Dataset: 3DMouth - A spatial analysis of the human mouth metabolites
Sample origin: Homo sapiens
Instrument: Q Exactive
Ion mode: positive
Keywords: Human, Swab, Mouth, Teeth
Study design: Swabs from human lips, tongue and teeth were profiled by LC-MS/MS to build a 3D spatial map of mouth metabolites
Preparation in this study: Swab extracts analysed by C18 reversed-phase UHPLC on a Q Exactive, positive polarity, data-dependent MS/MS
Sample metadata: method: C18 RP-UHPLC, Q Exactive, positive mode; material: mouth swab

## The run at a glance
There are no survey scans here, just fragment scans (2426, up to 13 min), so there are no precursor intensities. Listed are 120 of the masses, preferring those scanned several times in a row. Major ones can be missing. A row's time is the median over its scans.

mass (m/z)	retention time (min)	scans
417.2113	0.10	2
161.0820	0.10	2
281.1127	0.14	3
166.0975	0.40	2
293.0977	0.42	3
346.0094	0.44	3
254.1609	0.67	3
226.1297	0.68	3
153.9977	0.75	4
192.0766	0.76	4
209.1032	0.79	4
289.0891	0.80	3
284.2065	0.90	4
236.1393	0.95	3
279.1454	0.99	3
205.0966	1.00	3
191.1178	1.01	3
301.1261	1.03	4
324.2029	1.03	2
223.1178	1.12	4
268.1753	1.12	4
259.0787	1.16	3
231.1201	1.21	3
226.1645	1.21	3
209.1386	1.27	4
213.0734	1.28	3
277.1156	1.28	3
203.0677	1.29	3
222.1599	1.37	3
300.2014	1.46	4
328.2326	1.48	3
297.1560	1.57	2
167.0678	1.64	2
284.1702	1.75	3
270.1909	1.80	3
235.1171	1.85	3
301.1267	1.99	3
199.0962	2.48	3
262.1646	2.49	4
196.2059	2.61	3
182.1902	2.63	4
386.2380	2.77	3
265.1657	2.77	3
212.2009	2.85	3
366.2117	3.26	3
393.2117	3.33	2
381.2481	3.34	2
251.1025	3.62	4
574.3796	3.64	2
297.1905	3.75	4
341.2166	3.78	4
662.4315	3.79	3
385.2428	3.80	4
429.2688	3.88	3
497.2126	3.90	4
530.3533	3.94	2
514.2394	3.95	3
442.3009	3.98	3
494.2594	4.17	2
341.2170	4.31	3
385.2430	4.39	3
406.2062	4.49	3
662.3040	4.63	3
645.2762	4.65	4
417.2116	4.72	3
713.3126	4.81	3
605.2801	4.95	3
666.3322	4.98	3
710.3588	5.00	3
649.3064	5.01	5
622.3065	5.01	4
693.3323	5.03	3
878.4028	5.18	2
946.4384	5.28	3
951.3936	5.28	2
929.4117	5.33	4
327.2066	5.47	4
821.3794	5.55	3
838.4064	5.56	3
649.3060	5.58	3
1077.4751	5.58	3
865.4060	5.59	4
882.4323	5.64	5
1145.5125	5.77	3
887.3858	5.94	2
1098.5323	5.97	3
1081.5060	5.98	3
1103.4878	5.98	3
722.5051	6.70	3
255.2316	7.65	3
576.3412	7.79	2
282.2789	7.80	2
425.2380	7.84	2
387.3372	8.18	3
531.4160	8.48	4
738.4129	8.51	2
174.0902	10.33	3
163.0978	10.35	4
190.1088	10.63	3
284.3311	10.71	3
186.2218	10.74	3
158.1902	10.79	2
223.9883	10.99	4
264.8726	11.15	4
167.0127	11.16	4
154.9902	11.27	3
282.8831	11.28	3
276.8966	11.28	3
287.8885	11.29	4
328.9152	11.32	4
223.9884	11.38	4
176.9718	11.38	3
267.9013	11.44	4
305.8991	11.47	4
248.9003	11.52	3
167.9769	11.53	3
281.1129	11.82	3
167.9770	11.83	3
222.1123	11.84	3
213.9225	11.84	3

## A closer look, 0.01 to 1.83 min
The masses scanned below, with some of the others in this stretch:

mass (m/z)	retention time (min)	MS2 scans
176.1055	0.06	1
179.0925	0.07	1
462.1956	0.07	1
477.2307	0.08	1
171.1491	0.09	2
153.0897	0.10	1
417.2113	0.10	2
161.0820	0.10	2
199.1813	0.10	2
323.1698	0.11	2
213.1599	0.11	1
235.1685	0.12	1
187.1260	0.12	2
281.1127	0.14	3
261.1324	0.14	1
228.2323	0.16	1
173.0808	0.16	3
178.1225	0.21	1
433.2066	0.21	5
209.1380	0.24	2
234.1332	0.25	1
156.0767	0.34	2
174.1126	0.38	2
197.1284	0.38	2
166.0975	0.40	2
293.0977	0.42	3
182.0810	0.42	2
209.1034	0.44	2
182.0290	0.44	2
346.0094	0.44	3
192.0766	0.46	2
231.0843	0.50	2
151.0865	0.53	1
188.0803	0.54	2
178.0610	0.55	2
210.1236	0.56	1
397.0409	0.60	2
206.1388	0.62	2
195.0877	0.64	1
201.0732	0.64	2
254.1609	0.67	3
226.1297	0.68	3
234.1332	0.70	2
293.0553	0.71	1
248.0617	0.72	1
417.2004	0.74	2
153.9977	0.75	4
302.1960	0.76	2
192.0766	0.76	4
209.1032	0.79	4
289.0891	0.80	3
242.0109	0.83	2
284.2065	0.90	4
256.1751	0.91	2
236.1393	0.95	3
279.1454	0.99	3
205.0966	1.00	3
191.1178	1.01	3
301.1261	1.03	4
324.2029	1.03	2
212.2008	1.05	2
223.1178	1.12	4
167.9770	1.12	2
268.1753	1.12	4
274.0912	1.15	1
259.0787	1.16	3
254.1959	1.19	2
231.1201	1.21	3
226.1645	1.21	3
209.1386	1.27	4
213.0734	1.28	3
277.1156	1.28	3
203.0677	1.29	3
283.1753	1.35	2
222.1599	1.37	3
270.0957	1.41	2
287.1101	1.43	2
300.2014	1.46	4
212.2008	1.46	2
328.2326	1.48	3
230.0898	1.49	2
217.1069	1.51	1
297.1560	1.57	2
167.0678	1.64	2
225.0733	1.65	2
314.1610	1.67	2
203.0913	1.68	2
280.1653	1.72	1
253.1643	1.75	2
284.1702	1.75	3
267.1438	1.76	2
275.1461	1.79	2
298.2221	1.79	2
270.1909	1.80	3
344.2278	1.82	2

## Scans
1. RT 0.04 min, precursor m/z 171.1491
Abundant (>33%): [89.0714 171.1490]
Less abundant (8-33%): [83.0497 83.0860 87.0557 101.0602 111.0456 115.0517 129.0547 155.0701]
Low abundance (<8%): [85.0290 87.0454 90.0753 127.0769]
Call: Tentative composition C9H19N2O+.
Fragment ions: 83.0497 = C5H7O+ loss of C4H12N2; 83.0860 = C6H11+ loss of C3H8N2O; 87.0557 = C3H7N2O+ loss of C6H12; 89.0714 = C3H9N2O+ loss of C6H10; 171.1490 = C9H19N2O+ (precursor)
Candidates for C9H18N2O [M+H]+, with the chance of each: 2-amino-N-cyclohexylpropanamide, CC(N)C(=O)NC1CCCCC1 8%; 3-Cyclohexyl-1,1-dimethylurea, CN(C)C(=O)NC1CCCCC1 6%; other 86%

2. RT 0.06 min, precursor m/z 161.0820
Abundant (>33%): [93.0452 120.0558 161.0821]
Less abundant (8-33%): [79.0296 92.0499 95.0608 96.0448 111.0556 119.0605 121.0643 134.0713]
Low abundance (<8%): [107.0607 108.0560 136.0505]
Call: The ion is C8H9N4+.
Fragment ions: 79.0296 = C4H3N2+ loss of C4H6N2; 92.0499 = C6H6N+ loss of C2H3N3; 93.0452 = C5H5N2+ loss of C3H4N2; 95.0608 = C5H7N2+ loss of C3H2N2; 107.0607 = C6H7N2+ loss of C2H2N2; 108.0560 = C5H6N3+ loss of C3H3N; 119.0605 = C7H7N2+ loss of CH2N2; 120.0558 = C6H6N3+ loss of C2H3N; 121.0643 = C6H7N3+•; 134.0713 = C7H8N3+ loss of HCN; 161.0821 = C8H9N4+ (precursor)

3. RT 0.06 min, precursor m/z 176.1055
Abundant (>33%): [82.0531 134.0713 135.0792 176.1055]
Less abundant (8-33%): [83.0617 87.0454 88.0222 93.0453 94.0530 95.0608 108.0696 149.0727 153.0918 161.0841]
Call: Small ions: 134.0713 C7H8N3+, 83.0617 C4H7N2+.

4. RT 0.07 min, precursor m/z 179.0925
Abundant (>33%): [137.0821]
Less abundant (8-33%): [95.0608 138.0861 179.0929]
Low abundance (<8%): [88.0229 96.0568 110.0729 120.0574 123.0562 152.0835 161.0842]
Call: Ion C8H11N4O+, likely [M+H]+ of C8H10N4O; structure open.
Fragment ions: 95.0608 = C5H7N2+ loss of C3H4N2O; 137.0821 = C6H9N4+ loss of C2H2O; 179.0929 = C8H11N4O+ (precursor)

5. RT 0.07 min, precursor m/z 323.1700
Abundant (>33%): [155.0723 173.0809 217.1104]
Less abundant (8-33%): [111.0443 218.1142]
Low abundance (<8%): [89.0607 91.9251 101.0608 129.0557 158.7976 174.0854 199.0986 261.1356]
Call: The ion is C14H27O8+. Much of the strong signal is not assigned to this ion.

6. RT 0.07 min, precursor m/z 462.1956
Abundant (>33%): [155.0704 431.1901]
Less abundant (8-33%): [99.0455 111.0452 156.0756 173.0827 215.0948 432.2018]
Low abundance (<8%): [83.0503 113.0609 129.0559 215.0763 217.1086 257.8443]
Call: Small ions: 129.0559 C6H9O3+, 113.0609 C6H9O2+, 111.0452 C6H7O2+, 83.0503 C5H7O+.

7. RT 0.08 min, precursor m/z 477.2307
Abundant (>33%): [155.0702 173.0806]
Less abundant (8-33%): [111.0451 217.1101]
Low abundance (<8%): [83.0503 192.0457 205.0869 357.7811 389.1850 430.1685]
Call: Ion C22H37O11+, likely [M+H]+ of C22H36O11; structure open.
Fragment ions: 83.0503 = C5H7O+; 111.0451 = C6H7O2+; 173.0806 = C8H13O4+; 205.0869 = C12H13O3+
Candidates for C22H36O11 [M+H]+, with the chance of each: O=C1CCCCC(=O)OCCOCCOC(=O)CCCCC(=O)OCCOCCOCCO1 (in silico) 20%; other 80%

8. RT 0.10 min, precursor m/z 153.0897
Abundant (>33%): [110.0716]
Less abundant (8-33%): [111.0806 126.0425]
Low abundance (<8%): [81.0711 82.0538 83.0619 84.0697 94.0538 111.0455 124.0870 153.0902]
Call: Likely inorganic or metal-containing ion. A better scan would help confirm this.

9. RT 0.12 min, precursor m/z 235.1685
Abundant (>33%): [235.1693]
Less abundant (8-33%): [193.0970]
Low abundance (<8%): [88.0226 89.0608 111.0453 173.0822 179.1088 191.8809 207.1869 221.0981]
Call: The ion is C15H23O2+. A better scan would help confirm this.

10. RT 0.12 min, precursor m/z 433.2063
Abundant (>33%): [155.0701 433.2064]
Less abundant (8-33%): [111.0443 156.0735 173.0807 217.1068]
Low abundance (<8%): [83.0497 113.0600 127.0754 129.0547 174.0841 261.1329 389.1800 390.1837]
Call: Tentatively 1,4,7,14,17,20-hexaoxacyclohexacosane-8,13,21,26-tetrone, O=C1CCCCC(=O)OCCOCCOC(=O)CCCCC(=O)OCCOCCO1 (C20H32O10, [M+H]+).
Fragment ions: 83.0497 = C5H7O+; 111.0443 = C6H7O2+; 127.0754 = C7H11O2+; 129.0547 = C6H9O3+; 173.0807 = C8H13O4+; 217.1068 = C10H17O5+; 389.1800 = C18H29O9+ loss of C2H4O; 433.2064 = C20H33O10+ (precursor)
Candidates for C20H32O10 [M+H]+, with the chance of each: 1,4,7,14,17,20-hexaoxacyclohexacosane-8,13,21,26-tetrone, O=C1CCCCC(=O)OCCOCCOC(=O)CCCCC(=O)OCCOCCO1 67%; other 33%

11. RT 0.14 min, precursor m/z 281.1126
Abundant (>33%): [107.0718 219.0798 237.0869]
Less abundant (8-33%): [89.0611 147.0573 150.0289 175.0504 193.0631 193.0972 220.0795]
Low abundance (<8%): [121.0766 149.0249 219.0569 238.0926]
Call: Tentative composition C13H17N2O5+. This spectrum alone may not be enough to confirm it.

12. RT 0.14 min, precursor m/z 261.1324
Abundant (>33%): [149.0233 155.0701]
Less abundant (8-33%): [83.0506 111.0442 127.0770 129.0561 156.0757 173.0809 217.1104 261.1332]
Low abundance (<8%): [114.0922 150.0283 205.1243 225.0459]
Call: Reads as magnesium adduct ion (MgC12H19N3O2+).

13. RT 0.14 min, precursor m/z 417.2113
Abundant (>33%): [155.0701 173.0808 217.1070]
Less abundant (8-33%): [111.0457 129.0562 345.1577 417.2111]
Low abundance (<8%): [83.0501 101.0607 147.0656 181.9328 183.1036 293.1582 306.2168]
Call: Ion C20H33O9+, likely [M+H]+ of C20H32O9; structure open.
Fragment ions: 83.0501 = C5H7O+; 101.0607 = C5H9O2+; 147.0656 = C6H11O4+; 173.0808 = C8H13O4+; 217.1070 = C10H17O5+; 417.2111 = C20H33O9+ (precursor)
Candidates for C20H32O9 [M+H]+, with the chance of each: O=C1CCCCC(=O)OCCOCCOC(=O)CCCCC(=O)OCCCCO1 (in silico) 12%; CC1CCOC(=O)CCCCC(=O)OCCOCCOC(=O)CCCCC(=O)O1 (in silico) 3%; other 85%

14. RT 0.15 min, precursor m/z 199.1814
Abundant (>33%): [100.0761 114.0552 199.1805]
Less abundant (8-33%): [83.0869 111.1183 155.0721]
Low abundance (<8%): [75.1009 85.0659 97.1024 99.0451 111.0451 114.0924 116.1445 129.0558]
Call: Tentative composition C11H23N2O+. A better scan would help confirm this.

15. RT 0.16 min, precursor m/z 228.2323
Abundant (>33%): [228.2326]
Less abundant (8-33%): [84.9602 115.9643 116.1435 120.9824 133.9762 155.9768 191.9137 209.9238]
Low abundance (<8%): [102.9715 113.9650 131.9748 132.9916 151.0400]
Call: Tentative composition C14H30NO+.

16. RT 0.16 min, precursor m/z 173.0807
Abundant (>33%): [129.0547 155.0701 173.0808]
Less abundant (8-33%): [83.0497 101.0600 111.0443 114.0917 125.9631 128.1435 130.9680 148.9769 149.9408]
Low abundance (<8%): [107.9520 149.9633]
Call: The ion is C8H13O4+. Possibly formed in the source.
Fragment ions: 83.0497 = C5H7O+ loss of C3H6O3; 101.0600 = C5H9O2+ loss of C3H4O2; 111.0443 = C6H7O2+ loss of C2H6O2; 129.0547 = C6H9O3+ loss of C2H4O; 173.0808 = C8H13O4+ (precursor)

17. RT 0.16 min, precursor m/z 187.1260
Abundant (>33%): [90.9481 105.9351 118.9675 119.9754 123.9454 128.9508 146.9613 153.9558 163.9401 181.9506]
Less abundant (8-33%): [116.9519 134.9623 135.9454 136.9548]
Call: Likely inorganic or metal-containing ion. A better scan would help confirm this.

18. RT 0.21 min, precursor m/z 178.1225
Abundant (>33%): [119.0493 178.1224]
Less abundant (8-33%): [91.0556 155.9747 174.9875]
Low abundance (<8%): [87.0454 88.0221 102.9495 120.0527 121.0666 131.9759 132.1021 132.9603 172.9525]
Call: Tentative composition C11H16NO+.

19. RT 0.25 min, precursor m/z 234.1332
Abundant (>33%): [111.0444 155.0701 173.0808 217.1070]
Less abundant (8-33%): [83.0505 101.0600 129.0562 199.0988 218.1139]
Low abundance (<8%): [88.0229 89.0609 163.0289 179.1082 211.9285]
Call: The ion is C10H20NO5+.
Fragment ions: 89.0609 = C4H9O2+; 101.0600 = C5H9O2+; 111.0444 = C6H7O2+; 173.0808 = C8H13O4+ loss of C2H7NO; 217.1070 = C10H17O5+ loss of NH3

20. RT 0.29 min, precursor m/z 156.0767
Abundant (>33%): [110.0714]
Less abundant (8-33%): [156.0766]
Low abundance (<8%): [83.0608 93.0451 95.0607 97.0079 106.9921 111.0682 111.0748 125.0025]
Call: Best structure, with high confidence: histidine, NC(Cc1c[nH]cn1)C(=O)O (C6H9N3O2, [M+H]+). Class: Carboxylic acids and derivatives.
Fragment ions: 95.0607 = C5H7N2+ loss of CH3NO2; 110.0714 = C5H8N3+ histidine immonium; 156.0766 = C6H10N3O2+ (precursor)
Candidates for C6H9N3O2 [M+H]+, with the chance of each: histidine, NC(Cc1c[nH]cn1)C(=O)O 90%; other 10%

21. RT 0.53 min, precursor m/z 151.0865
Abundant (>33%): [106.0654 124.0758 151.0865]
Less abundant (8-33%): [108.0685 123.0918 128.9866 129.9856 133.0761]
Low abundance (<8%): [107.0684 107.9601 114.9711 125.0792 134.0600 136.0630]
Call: Ion C8H11N2O+, likely [M+H]+ of C8H10N2O; structure open.
Fragment ions: 106.0654 = C7H8N+ loss of CH3NO; 108.0685 = C6H8N2+•; 123.0918 = C7H11N2+ loss of CO; 124.0758 = C7H10NO+ loss of HCN; 134.0600 = C8H8NO+ loss of NH3; 151.0865 = C8H11N2O+ (precursor)

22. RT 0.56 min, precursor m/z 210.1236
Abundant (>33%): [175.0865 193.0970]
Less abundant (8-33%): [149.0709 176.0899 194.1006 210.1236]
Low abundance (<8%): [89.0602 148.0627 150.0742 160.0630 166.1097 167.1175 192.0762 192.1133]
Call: Ion C10H16N3O2+, likely [M+H]+ of C10H15N3O2; structure open. Class: Benzene and substituted derivatives.
Fragment ions: 149.0709 = C8H9N2O+ loss of C2H7NO; 175.0865 = C10H11N2O+ loss of H2O + NH3; 192.1133 = C10H14N3O+ loss of H2O; 193.0970 = C10H13N2O2+ loss of NH3; 210.1236 = C10H16N3O2+ (precursor)

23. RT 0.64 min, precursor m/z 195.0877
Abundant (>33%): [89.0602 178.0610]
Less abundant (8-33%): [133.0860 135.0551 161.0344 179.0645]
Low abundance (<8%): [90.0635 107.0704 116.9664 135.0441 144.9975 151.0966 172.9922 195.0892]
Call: The ion is C8H11N4O2+.
Fragment ions: 135.0551 = C7H7N2O+ loss of CH4N2O; 178.0610 = C8H8N3O2+ loss of NH3; 195.0892 = C8H11N4O2+ (precursor)
Candidates for C8H10N4O2 [M+H]+, with the chance of each: [3-(carbamoylamino)phenyl]urea, NC(=O)Nc1cccc(NC(N)=O)c1 38%; 3-(2-carbamoylhydrazinyl)benzamide, NC(=O)NNc1cccc(C(N)=O)c1 4%; other 58%

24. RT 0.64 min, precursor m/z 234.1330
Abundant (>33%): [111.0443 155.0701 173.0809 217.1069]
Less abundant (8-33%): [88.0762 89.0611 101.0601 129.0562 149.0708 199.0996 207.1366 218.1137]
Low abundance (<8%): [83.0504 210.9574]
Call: The ion is C10H20NO5+.
Fragment ions: 83.0504 = C5H7O+; 101.0601 = C5H9O2+; 111.0443 = C6H7O2+; 173.0809 = C8H13O4+ loss of C2H7NO; 217.1069 = C10H17O5+ loss of NH3

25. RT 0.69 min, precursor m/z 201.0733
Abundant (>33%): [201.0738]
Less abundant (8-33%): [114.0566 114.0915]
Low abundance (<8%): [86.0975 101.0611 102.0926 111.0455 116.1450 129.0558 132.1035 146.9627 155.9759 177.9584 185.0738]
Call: Unassigned.

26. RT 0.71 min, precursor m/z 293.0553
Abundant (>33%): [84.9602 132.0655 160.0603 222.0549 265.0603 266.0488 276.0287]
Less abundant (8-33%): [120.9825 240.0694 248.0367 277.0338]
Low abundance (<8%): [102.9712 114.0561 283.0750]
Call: Reads as iron adduct ion (FeC10H18N2O3Na+).

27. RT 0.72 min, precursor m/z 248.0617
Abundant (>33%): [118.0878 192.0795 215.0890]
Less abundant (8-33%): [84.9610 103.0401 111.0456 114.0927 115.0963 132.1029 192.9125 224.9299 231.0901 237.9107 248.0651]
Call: Small ions: 114.0927 C6H12NO+, 103.0401 C4H7O3+.

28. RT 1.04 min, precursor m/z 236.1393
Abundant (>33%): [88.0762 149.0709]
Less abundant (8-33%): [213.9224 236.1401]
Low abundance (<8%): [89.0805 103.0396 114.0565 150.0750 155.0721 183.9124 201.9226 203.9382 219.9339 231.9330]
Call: Ion C12H18N3O2+, likely [M+H]+ of C12H17N3O2; structure open.
Fragment ions: 88.0762 = C4H10NO+; 149.0709 = C8H9N2O+ loss of C4H9NO; 236.1401 = C12H18N3O2+ (precursor)
Candidates for C12H17N3O2 [M+H]+, with the chance of each: N-(3-amino-4-methylphenyl)morpholine-4-carboxamide, Cc1ccc(NC(=O)N2CCOCC2)cc1N 23%; N-(5-amino-2-methylphenyl)morpholine-4-carboxamide, Cc1ccc(N)cc1NC(=O)N1CCOCC1 5%; other 72%

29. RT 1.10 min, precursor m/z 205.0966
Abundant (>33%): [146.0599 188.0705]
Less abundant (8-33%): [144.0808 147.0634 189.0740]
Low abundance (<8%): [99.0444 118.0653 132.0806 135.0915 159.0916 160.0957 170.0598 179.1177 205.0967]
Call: C11H12N2O2, seen as [M+H]+. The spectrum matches Tryptophan, NC(Cc1c[nH]c2ccccc12)C(=O)O (MSI level 2). Could also be O=C(O)CNCc1c[nH]c2ccccc12.
Fragment ions: 118.0653 = C8H8N+ loss of C3H5NO2; 132.0806 = C9H10N+ loss of C2H3NO2; 144.0808 = C10H10N+ loss of CH3NO2; 146.0599 = C9H8NO+ loss of C2H5NO; 159.0916 = C10H11N2+ loss of CH2O2; 170.0598 = C11H8NO+ loss of H2O + NH3; 188.0705 = C11H10NO2+ loss of NH3; 205.0967 = C11H13N2O2+ (precursor)

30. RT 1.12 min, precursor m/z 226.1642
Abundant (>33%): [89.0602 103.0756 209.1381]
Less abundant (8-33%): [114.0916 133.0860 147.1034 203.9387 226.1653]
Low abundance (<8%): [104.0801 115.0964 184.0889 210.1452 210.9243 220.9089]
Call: The ion is C9H24NO5+. Class: Organooxygen compounds.
Fragment ions: 89.0602 = C4H9O2+; 103.0756 = C5H11O2+; 209.1381 = C9H21O5+ loss of NH3; 226.1653 = C9H24NO5+ (precursor)

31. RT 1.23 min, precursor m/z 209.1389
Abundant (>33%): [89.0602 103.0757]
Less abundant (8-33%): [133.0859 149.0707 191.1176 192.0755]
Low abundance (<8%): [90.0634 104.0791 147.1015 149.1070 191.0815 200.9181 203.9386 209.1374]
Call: Likely COCCOCCOCCOCCO (C9H20O5, [M+H]+). Class: Organooxygen compounds.
Fragment ions: 89.0602 = C4H9O2+; 103.0757 = C5H11O2+ (*CCOCCOC); 147.1015 = C7H15O3+ (*CCOCCOCCOC); 209.1374 = C9H21O5+ (precursor)
Candidates for C9H20O5 [M+H]+, with the chance of each: COCCOCCOCCOCCO 74%; other 26%

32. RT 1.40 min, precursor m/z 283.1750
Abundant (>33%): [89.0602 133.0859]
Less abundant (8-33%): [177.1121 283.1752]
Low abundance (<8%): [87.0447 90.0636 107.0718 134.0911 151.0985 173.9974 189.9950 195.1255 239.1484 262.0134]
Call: C12H26O7, seen as [M+H]+. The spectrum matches Hexaethylene glycol, OCCOCCOCCOCCOCCOCCO (MSI level 2). Compound class: Organic oxygen compounds > Organooxygen compounds.
Fragment ions: 87.0447 = C4H7O2+; 89.0602 = C4H9O2+ (*CCOCCO); 177.1121 = C8H17O4+ (*CCOCCOCCOCCO); 239.1484 = C10H23O6+ loss of C2H4O; 283.1752 = C12H27O7+ (precursor)

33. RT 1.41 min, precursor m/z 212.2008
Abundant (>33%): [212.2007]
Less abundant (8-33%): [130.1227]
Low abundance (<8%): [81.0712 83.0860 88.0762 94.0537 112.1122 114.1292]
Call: Ion C13H26NO+, likely [M+H]+ of C13H25NO; structure open.
Fragment ions: 83.0860 = C6H11+; 88.0762 = C4H10NO+; 112.1122 = C7H14N+; 130.1227 = C7H16NO+ loss of C6H10; 212.2007 = C13H26NO+ (precursor)
Candidates for C13H25NO [M+H]+, with the chance of each: N-cyclohexyl-N,4-dimethylpentanamide, CC(C)CCC(=O)N(C)C1CCCCC1 15%; other 85%

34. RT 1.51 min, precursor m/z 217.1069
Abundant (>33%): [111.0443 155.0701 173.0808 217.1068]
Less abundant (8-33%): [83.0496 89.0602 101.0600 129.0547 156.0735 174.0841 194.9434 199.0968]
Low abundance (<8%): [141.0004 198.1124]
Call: The ion is C10H17O5+.
Fragment ions: 83.0496 = C5H7O+; 89.0602 = C4H9O2+; 101.0600 = C5H9O2+; 111.0443 = C6H7O2+; 129.0547 = C6H9O3+ loss of C4H8O2; 173.0808 = C8H13O4+ loss of C2H4O; 199.0968 = C10H15O4+ loss of H2O; 217.1068 = C10H17O5+ (precursor)

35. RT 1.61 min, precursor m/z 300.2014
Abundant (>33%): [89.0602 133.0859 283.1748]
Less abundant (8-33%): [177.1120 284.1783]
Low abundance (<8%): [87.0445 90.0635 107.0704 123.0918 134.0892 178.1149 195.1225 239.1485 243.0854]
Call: Best structure, with high confidence: Hexaethylene glycol, OCCOCCOCCOCCOCCOCCO (C12H26O7, [M+NH4]+). Class: Organooxygen compounds.
Fragment ions: 89.0602 = C4H9O2+ (*CCOCCO); 195.1225 = C8H19O5+ (*OCCOCCOCCOCCO); 239.1485 = C10H23O6+ (*OCCOCCOCCOCCOCCO); 283.1748 = C12H27O7+ loss of NH3
Candidates for C12H26O7 [M+NH4]+, with the chance of each: Hexaethylene glycol, OCCOCCOCCOCCOCCOCCO 94%; other 6%

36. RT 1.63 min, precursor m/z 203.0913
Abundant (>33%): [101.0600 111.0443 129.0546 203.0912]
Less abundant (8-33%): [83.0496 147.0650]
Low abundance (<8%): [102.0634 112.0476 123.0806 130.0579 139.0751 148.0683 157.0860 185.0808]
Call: Ion C9H15O5+, likely [M+H]+ of C9H14O5; structure open.
Fragment ions: 83.0496 = C5H7O+; 101.0600 = C5H9O2+; 111.0443 = C6H7O2+ loss of C3H8O3; 123.0806 = C8H11O+ loss of CH4O4; 129.0546 = C6H9O3+ loss of C3H6O2; 147.0650 = C6H11O4+ loss of C3H4O; 157.0860 = C8H13O3+ loss of CH2O2; 203.0912 = C9H15O5+ (precursor)
Candidates, with the chance of each: 6-(2,3-dihydroxypropoxy)-6-oxohexanoic acid, O=C(O)CCCCC(=O)OCC(O)CO as [M+H-H2O]+ 9%; 6-(oxiran-2-ylmethoxy)-6-oxohexanoic acid, O=C(O)CCCCC(=O)OCC1CO1 as [M+H]+ 3%; O=C1CCCCC(=O)OCC(O)CO1 as [M+H]+ (in silico) 3%; other 85%

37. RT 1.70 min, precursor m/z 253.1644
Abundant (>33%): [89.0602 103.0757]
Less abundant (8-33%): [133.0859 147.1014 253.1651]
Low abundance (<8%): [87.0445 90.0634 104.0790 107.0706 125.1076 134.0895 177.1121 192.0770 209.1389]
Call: The ion is C11H25O6+. Class: Organooxygen compounds.
Fragment ions: 87.0445 = C4H7O2+; 89.0602 = C4H9O2+; 103.0757 = C5H11O2+; 147.1014 = C7H15O3+; 253.1651 = C11H25O6+ (precursor)

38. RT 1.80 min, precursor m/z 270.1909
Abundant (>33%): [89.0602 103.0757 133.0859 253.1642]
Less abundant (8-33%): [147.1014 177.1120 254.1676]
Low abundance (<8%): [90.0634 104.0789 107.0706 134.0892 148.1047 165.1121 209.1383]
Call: Best structure, with high confidence: 2,5,8,11,14-Pentaoxahexadecan-16-ol, COCCOCCOCCOCCOCCO (C11H24O6, [M+NH4]+).
Fragment ions: 89.0602 = C4H9O2+; 103.0757 = C5H11O2+ (*CCOCCOC); 147.1014 = C7H15O3+ (*CCOCCOCCOC); 177.1120 = C8H17O4+; 253.1642 = C11H25O6+ loss of NH3
Candidates for C11H24O6 [M+NH4]+, with the chance of each: 2,5,8,11,14-Pentaoxahexadecan-16-ol, COCCOCCOCCOCCOCCO 95%; other 5%

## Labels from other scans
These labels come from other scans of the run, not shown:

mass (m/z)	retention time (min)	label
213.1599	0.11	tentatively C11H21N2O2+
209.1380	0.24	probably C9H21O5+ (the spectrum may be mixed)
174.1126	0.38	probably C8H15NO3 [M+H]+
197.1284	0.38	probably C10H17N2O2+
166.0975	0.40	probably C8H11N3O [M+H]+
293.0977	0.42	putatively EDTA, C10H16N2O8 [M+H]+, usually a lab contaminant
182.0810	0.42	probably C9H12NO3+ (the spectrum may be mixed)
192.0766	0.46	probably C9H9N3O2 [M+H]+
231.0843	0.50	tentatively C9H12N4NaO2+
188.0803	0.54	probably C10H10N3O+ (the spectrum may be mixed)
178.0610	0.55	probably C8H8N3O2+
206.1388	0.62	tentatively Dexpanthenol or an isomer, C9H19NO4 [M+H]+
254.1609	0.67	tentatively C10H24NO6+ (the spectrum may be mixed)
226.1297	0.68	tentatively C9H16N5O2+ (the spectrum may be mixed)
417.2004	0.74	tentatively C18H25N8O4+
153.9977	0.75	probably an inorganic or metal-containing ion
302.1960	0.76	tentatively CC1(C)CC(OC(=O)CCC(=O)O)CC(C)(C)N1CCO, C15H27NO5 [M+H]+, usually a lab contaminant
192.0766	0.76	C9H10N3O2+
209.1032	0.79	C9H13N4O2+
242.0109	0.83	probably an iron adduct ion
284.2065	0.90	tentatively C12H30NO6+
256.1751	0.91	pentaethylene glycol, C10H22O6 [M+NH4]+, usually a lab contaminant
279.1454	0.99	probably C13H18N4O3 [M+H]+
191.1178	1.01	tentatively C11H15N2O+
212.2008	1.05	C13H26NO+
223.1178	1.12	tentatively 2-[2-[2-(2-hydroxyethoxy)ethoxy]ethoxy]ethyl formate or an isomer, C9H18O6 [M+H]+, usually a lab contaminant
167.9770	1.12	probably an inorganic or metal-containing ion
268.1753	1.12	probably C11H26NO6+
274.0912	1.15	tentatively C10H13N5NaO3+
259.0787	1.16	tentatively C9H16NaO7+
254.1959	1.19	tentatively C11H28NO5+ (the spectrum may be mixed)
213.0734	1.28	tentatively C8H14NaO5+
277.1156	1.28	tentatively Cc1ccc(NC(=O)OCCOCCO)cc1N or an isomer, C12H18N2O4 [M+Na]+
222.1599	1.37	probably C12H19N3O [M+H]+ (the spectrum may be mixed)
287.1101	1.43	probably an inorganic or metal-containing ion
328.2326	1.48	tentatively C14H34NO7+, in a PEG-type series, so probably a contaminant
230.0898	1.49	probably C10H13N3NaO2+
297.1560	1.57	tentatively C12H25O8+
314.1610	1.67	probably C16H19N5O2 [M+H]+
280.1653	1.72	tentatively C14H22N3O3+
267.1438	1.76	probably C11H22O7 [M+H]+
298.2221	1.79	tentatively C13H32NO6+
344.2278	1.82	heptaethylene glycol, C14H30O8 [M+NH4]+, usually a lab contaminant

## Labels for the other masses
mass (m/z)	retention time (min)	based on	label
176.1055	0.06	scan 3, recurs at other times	unlabelled (perhaps background, or a peak's tail)
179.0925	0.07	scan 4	probably C8H10N4O [M+H]+
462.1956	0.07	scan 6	unlabelled
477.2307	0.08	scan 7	probably C22H36O11 [M+H]+
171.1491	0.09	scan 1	tentatively C9H19N2O+
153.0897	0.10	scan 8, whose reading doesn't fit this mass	unlabelled
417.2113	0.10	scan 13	probably C20H32O9 [M+H]+
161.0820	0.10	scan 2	C8H9N4+
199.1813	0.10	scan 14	tentatively C11H23N2O+
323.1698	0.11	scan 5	probably C14H27O8+ (the spectrum may be mixed)
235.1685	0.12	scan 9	probably C15H23O2+
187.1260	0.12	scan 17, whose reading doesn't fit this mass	unlabelled
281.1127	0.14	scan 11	tentatively C13H17N2O5+
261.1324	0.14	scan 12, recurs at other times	probably a magnesium adduct ion (perhaps background, or a peak's tail)
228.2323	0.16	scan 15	tentatively C14H30NO+
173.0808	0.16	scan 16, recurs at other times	C8H13O4+ (perhaps background, or a peak's tail)
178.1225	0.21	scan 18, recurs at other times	tentatively C11H16NO+ (perhaps background, or a peak's tail)
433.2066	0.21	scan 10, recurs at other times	tentatively 1,4,7,14,17,20-hexaoxacyclohexacosane-8,13,21,26-tetrone, C20H32O10 [M+H]+, usually a lab contaminant (perhaps background, or a peak's tail)
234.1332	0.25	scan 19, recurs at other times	C10H20NO5+ (perhaps background, or a peak's tail)
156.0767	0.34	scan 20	histidine, C6H9N3O2 [M+H]+
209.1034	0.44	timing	probably [M+NH4]+ of the molecule that gives 192.0766 (C9H9N3O2)
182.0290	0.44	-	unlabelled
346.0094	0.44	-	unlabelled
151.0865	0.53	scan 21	probably C8H10N2O [M+H]+
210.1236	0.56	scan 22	probably C10H15N3O2 [M+H]+
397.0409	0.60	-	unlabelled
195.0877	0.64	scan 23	C8H11N4O2+
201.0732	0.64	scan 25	unlabelled
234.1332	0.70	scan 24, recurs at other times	C10H20NO5+ (perhaps background, or a peak's tail)
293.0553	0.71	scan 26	probably an iron adduct ion
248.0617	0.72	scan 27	unlabelled
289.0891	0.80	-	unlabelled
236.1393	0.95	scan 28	probably C12H17N3O2 [M+H]+
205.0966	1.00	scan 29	putatively Tryptophan or an isomer, C11H12N2O2 [M+H]+
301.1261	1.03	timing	probably [M+Na]+ of the molecule that gives 279.1454 (C13H18N4O3)
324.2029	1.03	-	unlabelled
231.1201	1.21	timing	probably [M+Na]+ of the molecule that gives 209.1386 (likely COCCOCCOCCOCCO), usually a lab contaminant
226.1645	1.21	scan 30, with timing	probably [M+NH4]+ of the molecule that gives 209.1386 (likely COCCOCCOCCOCCO), usually a lab contaminant
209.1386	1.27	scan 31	likely COCCOCCOCCOCCO, C9H20O5 [M+H]+, usually a lab contaminant
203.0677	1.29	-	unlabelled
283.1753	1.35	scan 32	putatively Hexaethylene glycol, C12H26O7 [M+H]+, usually a lab contaminant
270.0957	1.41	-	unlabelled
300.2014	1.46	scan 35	Hexaethylene glycol, C12H26O7 [M+NH4]+, usually a lab contaminant
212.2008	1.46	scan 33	probably C13H25NO [M+H]+
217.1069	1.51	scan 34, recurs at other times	C10H17O5+ (perhaps background, or a peak's tail)
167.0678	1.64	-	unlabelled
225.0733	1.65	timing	probably [M+Na]+ of the molecule that gives 203.0913 (C9H14O5)
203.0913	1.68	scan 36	probably C9H14O5 [M+H]+
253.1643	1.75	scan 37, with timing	probably [M+H]+ of the molecule that gives 270.1909 (2,5,8,11,14-Pentaoxahexadecan-16-ol), usually a lab contaminant
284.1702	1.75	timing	probably [M+NH4]+ of the molecule that gives 267.1438 (C11H22O7)
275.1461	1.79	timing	probably [M+Na]+ of the molecule that gives 270.1909 (2,5,8,11,14-Pentaoxahexadecan-16-ol), usually a lab contaminant
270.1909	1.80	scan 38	2,5,8,11,14-Pentaoxahexadecan-16-ol, C11H24O6 [M+NH4]+, usually a lab contaminant

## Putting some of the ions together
- At 0.46 min, 2 masses probably come from one molecule, C9H9N3O2: 192.0766 [M+H]+ and 209.1034 [M+NH4]+.
- At 0.99 min, 2 masses probably come from one molecule, C13H18N4O3: 279.1454 [M+H]+ and 301.1261 [M+Na]+.
- At 1.27 min, 3 masses probably come from one molecule, likely COCCOCCOCCOCCO (C9H20O5), usually a lab contaminant: 209.1386 [M+H]+, 231.1201 [M+Na]+ and 226.1645 [M+NH4]+.
- At 1.68 min, 2 masses probably come from one molecule, C9H14O5: 203.0913 [M+H]+ and 225.0733 [M+Na]+.
- At 1.76 min, 2 masses probably come from one molecule, C11H22O7: 267.1438 [M+H]+ and 284.1702 [M+NH4]+.
- At 1.80 min, 3 masses probably come from one molecule, 2,5,8,11,14-Pentaoxahexadecan-16-ol (C11H24O6), usually a lab contaminant: 270.1909 [M+NH4]+, 253.1643 [M+H]+ and 275.1461 [M+Na]+.